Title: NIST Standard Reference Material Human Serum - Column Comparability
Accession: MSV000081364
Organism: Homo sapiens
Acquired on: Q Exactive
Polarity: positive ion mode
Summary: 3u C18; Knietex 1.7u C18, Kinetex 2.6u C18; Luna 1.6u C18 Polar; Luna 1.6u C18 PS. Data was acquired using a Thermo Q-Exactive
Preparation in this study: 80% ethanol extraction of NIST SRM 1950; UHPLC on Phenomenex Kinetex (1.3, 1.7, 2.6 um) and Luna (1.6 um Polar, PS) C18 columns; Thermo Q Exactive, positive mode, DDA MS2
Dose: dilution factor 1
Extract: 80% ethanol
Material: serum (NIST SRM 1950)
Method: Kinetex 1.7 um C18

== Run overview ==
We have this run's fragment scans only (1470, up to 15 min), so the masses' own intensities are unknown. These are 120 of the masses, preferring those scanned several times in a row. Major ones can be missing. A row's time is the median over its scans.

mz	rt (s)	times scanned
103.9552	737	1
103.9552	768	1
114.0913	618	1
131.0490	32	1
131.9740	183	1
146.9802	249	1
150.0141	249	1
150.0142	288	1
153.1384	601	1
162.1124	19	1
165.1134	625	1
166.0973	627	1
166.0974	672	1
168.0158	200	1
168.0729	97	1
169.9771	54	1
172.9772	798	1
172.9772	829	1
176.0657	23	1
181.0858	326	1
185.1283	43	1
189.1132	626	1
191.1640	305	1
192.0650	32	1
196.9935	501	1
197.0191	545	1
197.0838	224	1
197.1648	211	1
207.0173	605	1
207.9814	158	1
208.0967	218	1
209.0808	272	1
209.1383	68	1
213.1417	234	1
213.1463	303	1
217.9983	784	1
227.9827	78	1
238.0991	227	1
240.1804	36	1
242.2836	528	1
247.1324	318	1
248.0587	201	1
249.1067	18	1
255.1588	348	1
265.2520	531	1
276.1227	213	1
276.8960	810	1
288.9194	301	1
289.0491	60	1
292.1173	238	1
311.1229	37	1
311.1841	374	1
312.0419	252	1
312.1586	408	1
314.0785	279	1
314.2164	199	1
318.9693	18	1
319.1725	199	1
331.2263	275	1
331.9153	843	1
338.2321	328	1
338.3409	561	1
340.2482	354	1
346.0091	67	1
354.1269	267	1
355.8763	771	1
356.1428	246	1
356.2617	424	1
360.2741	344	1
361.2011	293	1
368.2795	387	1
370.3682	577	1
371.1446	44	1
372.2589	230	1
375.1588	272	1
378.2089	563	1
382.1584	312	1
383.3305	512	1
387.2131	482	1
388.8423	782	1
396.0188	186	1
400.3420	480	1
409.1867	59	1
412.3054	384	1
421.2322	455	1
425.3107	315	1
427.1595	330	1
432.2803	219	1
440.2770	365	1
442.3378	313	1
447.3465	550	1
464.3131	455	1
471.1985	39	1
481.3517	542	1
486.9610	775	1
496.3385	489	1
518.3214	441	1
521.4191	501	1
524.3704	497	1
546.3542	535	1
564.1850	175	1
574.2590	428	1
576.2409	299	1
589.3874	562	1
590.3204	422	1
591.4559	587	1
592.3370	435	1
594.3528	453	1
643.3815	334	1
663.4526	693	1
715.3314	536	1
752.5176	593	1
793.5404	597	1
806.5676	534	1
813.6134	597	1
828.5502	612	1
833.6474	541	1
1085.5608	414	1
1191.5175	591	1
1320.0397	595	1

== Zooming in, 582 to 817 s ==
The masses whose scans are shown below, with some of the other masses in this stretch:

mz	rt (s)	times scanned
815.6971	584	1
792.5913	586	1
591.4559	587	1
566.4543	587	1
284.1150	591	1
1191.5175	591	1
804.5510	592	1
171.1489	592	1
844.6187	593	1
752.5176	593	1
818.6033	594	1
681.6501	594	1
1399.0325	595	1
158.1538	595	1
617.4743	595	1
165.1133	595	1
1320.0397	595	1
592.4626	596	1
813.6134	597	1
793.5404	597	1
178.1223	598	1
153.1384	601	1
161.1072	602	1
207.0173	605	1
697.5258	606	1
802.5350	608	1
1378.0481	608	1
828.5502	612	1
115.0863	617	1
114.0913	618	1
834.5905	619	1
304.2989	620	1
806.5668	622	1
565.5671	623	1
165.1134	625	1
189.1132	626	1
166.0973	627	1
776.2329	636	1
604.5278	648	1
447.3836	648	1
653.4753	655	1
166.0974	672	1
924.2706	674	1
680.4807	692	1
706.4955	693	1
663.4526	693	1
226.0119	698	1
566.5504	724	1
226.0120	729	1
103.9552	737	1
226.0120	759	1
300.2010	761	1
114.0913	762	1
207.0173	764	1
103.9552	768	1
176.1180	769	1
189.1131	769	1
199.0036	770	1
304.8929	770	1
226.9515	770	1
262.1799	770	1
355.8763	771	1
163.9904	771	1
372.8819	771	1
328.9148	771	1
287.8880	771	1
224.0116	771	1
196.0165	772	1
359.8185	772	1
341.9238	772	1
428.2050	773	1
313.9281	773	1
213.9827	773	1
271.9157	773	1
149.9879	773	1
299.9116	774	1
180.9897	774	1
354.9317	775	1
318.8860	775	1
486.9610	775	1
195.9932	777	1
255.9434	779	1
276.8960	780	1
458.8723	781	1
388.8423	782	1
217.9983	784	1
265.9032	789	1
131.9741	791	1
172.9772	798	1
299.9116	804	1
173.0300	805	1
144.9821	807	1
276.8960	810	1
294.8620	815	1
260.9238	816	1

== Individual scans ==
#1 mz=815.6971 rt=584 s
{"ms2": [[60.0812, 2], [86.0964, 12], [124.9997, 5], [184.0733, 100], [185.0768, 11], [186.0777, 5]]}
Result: Lipid: SM 42:1;O2 (C47H95N2O6P, [M+H]+).

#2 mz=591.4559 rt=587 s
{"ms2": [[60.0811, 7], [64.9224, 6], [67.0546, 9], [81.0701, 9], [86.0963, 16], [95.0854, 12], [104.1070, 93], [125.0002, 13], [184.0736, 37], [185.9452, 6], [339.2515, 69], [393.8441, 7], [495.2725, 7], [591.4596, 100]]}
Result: Small ions: 104.1070 C5H14NO+, 95.0854 C7H11+, 86.0963 C5H12N+, 81.0701 C6H9+, 67.0546 C5H7+. Possible markers: 104.1070 (choline). Formula: undetermined. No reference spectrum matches.

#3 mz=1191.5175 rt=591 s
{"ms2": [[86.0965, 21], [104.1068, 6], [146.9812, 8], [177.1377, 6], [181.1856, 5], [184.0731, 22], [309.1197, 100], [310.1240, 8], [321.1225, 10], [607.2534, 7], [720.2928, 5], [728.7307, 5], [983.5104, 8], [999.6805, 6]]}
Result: Small ions: 104.1068 C5H14NO+, 86.0965 C5H12N+. Formula: undetermined. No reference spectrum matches.

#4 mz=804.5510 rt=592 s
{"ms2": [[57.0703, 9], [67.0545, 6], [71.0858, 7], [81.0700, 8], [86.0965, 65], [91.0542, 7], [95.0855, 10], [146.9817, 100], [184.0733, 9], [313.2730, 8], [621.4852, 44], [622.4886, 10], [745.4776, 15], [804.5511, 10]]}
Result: Likely formula C44H80NO8P ([M+Na]+, ion C44H80NNaO8P+). Class: Glycerophospholipids.

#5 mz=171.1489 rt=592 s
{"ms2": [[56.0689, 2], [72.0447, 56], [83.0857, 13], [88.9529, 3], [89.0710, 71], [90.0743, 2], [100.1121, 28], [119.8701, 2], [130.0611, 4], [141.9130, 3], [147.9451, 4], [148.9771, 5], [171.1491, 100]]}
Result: Likely formula C9H18N2O ([M+H]+, ion C9H19N2O+).

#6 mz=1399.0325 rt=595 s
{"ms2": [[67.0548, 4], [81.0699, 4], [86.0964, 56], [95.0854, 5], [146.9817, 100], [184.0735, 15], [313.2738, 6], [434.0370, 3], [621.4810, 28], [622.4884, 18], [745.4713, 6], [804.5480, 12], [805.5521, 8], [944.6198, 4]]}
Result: Small ions: 95.0854 C7H11+, 86.0964 C5H12N+. Formula: undetermined. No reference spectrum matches.

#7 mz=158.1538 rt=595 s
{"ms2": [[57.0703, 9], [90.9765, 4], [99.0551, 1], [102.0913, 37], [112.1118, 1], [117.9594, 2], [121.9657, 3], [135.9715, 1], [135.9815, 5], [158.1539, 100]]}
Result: Likely formula C9H19NO ([M+H]+, ion C9H20NO+).

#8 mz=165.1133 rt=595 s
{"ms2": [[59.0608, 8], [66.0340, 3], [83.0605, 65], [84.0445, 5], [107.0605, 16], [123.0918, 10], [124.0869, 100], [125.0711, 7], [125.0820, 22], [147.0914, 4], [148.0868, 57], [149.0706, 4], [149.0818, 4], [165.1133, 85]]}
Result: The ion is C8H13N4+.

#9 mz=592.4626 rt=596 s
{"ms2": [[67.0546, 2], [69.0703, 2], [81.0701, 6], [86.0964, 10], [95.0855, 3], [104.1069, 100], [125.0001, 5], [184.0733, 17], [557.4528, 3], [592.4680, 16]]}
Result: Small ions: 104.1069 C5H14NO+, 86.0964 C5H12N+, 81.0701 C6H9+. Possible markers: 104.1069 (choline). Formula: undetermined. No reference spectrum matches.

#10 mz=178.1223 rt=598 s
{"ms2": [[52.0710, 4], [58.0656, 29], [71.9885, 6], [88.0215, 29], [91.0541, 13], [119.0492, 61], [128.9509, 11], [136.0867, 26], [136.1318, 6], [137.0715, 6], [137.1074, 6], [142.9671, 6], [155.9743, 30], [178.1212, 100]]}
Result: The ion is C11H16NO+.
Candidates for C11H16NO [M]+, with the chance of each:
- trimethyl(phenacyl)azanium, C[N+](C)(C)CC(=O)c1ccccc1 0.40
- (2-formylphenyl)methyl-trimethylazanium, C[N+](C)(C)Cc1ccccc1C=O 0.14
- (3-formylphenyl)methyl-trimethylazanium, C[N+](C)(C)Cc1cccc(C=O)c1 0.10
- (4-formylphenyl)methyl-trimethylazanium, C[N+](C)(C)Cc1ccc(C=O)cc1 0.03
- something else 0.33

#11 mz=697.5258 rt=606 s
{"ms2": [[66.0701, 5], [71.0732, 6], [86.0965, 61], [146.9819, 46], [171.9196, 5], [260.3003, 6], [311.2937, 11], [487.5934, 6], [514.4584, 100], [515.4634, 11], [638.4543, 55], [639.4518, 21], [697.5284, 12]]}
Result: Lipid SM 32:1;O2 (C37H75N2O6P, [M+Na]+); chains and positions are not fixed.

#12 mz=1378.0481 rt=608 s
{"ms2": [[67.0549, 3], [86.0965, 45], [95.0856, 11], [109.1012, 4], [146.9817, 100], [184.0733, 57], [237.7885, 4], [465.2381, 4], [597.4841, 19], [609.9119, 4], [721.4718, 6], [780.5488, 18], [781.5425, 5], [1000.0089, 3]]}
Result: Small ions: 95.0856 C7H11+, 86.0965 C5H12N+. Formula: undetermined. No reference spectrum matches.

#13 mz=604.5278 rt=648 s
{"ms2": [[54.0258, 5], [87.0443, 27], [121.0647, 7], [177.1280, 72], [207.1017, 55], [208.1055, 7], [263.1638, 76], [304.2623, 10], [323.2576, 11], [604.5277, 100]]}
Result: Tentative composition C38H70NO4+.

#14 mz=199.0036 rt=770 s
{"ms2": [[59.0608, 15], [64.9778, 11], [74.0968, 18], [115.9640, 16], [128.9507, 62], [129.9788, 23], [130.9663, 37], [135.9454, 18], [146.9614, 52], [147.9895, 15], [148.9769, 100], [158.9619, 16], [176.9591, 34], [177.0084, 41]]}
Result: Likely inorganic or metal-containing ion.

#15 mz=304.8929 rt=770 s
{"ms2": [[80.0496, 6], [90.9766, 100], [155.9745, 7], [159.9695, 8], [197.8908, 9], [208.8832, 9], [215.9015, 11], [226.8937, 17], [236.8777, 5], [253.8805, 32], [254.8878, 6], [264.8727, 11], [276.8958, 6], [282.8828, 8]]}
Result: Likely inorganic or metal-containing ion.

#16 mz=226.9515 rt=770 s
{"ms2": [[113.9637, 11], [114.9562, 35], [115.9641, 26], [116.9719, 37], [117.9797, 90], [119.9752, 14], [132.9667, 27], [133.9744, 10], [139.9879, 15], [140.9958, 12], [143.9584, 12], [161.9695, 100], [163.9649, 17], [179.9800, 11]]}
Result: Likely salt cluster ion.

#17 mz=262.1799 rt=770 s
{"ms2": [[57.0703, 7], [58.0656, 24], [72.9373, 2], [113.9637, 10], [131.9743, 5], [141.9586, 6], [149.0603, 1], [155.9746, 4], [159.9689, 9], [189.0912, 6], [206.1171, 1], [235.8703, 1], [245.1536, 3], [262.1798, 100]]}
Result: Mass differences fit NH3 to 245.1536. Likely formula C16H23NO2 ([M+H]+, ion C16H24NO2+). A better scan would help confirm this.

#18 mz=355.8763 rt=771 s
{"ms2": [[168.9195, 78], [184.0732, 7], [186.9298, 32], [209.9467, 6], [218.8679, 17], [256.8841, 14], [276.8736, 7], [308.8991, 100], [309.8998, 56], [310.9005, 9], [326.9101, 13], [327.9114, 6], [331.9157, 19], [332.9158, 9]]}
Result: Likely inorganic or metal-containing ion.

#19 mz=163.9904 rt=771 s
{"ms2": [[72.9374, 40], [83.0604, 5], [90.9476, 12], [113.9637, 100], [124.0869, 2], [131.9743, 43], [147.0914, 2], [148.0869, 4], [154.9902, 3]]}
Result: Likely inorganic or metal-containing ion.

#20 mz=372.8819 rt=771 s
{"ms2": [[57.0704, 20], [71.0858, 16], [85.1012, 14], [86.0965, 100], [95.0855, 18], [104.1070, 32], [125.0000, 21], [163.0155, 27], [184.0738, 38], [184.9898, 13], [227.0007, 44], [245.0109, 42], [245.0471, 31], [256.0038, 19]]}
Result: Likely inorganic or metal-containing ion. A better scan would help confirm this.

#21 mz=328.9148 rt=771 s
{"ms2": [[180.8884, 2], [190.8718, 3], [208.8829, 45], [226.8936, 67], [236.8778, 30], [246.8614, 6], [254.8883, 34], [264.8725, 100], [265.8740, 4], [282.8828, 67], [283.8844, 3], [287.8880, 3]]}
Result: Likely inorganic or metal-containing ion.

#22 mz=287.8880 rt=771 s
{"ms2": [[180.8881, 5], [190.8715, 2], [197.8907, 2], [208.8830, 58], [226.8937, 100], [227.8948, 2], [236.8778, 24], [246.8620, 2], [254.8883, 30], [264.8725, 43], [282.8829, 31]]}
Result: Likely inorganic or metal-containing ion.

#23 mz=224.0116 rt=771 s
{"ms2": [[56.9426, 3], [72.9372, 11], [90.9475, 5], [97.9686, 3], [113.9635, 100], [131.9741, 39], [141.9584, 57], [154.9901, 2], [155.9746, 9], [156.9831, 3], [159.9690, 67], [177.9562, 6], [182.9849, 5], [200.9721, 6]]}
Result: Likely inorganic or metal-containing ion.

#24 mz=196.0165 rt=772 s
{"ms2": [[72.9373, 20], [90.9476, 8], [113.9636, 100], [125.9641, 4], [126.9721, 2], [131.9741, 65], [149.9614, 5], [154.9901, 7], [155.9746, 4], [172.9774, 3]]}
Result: Likely inorganic or metal-containing ion.

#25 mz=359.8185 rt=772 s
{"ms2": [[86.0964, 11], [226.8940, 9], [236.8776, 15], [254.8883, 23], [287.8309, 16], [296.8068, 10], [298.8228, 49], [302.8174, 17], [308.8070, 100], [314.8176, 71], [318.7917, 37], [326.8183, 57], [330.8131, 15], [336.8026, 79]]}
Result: Likely inorganic or metal-containing ion.

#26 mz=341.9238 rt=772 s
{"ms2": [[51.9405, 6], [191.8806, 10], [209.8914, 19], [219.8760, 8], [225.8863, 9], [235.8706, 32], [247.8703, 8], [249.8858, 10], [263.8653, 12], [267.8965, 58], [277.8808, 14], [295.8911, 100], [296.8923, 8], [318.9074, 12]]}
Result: Likely inorganic or metal-containing ion.

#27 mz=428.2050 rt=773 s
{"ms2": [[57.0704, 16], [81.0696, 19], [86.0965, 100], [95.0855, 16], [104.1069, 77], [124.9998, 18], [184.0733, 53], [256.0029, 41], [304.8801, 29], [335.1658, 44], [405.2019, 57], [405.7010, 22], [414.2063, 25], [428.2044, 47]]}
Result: Small ions: 104.1069 C5H14NO+, 95.0855 C7H11+, 86.0965 C5H12N+, 81.0696 C6H9+, 57.0704 C4H9+. Possible markers: 104.1069 (choline). Formula: undetermined. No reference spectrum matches.

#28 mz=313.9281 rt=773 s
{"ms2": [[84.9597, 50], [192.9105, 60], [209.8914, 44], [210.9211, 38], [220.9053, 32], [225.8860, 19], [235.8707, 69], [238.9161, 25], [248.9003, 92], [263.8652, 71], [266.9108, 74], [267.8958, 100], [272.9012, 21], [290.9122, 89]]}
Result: Likely inorganic or metal-containing ion.

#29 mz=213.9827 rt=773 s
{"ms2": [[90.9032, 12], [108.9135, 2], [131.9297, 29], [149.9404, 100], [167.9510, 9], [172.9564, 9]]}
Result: Likely inorganic or metal-containing ion.

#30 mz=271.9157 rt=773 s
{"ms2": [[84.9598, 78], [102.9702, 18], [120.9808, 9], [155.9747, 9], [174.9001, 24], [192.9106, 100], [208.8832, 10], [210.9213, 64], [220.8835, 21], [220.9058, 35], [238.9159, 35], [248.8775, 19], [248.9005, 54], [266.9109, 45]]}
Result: Likely inorganic or metal-containing ion.

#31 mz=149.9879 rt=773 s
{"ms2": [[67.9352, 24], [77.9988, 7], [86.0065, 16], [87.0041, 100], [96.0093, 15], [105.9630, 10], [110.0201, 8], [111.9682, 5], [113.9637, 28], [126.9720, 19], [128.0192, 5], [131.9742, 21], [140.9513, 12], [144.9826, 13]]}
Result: Likely inorganic or metal-containing ion. A better scan would help confirm this.

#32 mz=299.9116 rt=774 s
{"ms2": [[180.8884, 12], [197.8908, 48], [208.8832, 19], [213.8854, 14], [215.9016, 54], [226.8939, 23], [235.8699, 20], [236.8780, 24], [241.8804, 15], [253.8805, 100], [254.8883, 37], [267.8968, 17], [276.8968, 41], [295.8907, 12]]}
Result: Likely inorganic or metal-containing ion.

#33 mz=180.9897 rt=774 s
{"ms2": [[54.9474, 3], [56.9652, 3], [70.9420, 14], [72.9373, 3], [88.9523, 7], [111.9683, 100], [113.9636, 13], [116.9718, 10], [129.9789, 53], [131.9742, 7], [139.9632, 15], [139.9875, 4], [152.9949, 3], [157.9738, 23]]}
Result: Likely inorganic or metal-containing ion.

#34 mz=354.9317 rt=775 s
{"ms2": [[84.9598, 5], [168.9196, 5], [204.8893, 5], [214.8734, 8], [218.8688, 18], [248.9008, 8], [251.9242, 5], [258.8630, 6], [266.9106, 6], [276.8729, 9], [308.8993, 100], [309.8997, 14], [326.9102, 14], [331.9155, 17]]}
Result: Likely inorganic or metal-containing ion.

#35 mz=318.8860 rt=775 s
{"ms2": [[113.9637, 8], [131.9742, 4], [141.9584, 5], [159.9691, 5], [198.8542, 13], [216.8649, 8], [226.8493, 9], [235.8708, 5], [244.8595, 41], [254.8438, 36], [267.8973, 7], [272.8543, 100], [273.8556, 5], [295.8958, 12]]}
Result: Likely inorganic or metal-containing ion.

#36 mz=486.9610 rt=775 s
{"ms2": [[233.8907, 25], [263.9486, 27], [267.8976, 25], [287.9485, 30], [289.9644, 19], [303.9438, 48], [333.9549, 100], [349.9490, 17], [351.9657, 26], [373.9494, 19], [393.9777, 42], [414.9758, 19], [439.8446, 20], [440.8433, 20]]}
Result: Likely inorganic or metal-containing ion.

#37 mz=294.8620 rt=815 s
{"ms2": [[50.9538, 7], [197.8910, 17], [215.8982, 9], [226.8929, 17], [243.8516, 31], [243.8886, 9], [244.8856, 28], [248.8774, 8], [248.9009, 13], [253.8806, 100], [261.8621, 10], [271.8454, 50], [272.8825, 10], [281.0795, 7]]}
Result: Likely inorganic or metal-containing ion.

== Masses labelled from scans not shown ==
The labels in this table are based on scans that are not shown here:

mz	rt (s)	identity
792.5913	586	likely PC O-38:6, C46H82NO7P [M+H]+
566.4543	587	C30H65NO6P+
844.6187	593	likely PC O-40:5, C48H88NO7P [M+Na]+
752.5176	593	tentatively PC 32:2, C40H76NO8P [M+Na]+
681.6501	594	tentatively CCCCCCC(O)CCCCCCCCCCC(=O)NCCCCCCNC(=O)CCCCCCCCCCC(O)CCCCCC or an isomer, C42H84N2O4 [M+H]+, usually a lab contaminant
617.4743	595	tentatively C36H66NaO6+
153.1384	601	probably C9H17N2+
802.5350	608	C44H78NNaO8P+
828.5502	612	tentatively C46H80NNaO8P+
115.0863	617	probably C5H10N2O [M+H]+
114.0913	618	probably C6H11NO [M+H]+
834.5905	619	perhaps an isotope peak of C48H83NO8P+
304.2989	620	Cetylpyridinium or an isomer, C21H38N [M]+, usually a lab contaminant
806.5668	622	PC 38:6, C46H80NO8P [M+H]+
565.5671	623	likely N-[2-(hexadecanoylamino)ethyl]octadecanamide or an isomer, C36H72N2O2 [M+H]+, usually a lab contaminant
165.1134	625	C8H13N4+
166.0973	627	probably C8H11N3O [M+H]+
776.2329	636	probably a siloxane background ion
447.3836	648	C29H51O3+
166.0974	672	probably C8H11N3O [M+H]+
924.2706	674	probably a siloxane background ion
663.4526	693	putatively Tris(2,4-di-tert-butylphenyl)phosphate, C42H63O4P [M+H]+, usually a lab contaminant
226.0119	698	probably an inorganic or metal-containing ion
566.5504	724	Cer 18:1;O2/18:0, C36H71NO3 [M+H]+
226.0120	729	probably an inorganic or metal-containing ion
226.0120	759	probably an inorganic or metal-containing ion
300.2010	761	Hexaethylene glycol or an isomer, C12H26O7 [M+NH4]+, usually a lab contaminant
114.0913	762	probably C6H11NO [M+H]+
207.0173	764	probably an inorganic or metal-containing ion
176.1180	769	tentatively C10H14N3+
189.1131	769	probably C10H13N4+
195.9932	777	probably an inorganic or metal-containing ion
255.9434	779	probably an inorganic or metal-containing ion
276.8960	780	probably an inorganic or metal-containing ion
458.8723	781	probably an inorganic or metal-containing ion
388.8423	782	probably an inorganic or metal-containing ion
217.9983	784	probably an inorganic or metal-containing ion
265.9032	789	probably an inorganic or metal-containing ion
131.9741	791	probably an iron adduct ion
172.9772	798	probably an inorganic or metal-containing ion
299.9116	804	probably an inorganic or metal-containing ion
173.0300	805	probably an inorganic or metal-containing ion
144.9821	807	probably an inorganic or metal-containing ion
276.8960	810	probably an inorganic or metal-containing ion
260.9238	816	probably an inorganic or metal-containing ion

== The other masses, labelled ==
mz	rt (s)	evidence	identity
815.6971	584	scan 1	SM 42:1;O2, C47H95N2O6P [M+H]+
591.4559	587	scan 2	unknown
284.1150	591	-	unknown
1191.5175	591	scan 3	unknown
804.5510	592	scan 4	probably C44H80NO8P [M+Na]+
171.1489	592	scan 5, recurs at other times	probably C9H18N2O [M+H]+ (perhaps background, or a peak's tail)
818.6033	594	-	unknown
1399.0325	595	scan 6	unknown
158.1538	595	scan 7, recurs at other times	probably C9H19NO [M+H]+ (perhaps background, or a peak's tail)
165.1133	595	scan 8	C8H13N4+
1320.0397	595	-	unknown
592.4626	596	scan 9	unknown
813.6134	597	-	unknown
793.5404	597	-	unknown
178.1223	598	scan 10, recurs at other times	C11H16NO+ (perhaps background, or a peak's tail)
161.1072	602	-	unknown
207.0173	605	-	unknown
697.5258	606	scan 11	SM 32:1;O2, C37H75N2O6P [M+Na]+
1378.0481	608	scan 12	unknown
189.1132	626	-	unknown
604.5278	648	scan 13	tentatively C38H70NO4+
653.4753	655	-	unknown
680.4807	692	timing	probably [M+NH4]+ of the molecule that gives 663.4526 (putatively Tris(2,4-di-tert-butylphenyl)phosphate), usually a lab contaminant
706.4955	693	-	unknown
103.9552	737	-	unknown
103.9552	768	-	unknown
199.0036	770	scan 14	probably an inorganic or metal-containing ion
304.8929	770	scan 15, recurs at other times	probably an inorganic or metal-containing ion (perhaps background, or a peak's tail)
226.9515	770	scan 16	probably a salt cluster ion
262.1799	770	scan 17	probably C16H23NO2 [M+H]+
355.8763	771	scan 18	probably an inorganic or metal-containing ion
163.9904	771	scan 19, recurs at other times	probably an inorganic or metal-containing ion (perhaps background, or a peak's tail)
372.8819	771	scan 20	probably an inorganic or metal-containing ion
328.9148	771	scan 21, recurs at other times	probably an inorganic or metal-containing ion (perhaps background, or a peak's tail)
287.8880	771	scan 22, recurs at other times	probably an inorganic or metal-containing ion (perhaps background, or a peak's tail)
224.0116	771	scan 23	probably an inorganic or metal-containing ion
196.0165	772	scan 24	probably an inorganic or metal-containing ion
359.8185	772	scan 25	probably an inorganic or metal-containing ion
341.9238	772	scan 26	probably an inorganic or metal-containing ion
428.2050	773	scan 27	unknown
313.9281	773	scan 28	probably an inorganic or metal-containing ion
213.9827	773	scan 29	probably an inorganic or metal-containing ion
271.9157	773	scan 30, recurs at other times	probably an inorganic or metal-containing ion (perhaps background, or a peak's tail)
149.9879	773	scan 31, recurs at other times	probably an inorganic or metal-containing ion (perhaps background, or a peak's tail)
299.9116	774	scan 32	probably an inorganic or metal-containing ion
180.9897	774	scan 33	probably an inorganic or metal-containing ion
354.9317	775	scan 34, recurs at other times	probably an inorganic or metal-containing ion (perhaps background, or a peak's tail)
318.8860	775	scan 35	probably an inorganic or metal-containing ion
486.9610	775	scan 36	probably an inorganic or metal-containing ion
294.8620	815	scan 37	probably an inorganic or metal-containing ion

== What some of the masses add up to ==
- At 693 s, 2 masses probably come from one molecule, putatively Tris(2,4-di-tert-butylphenyl)phosphate (C42H63O4P), usually a lab contaminant: 663.4526 [M+H]+ and 680.4807 [M+NH4]+.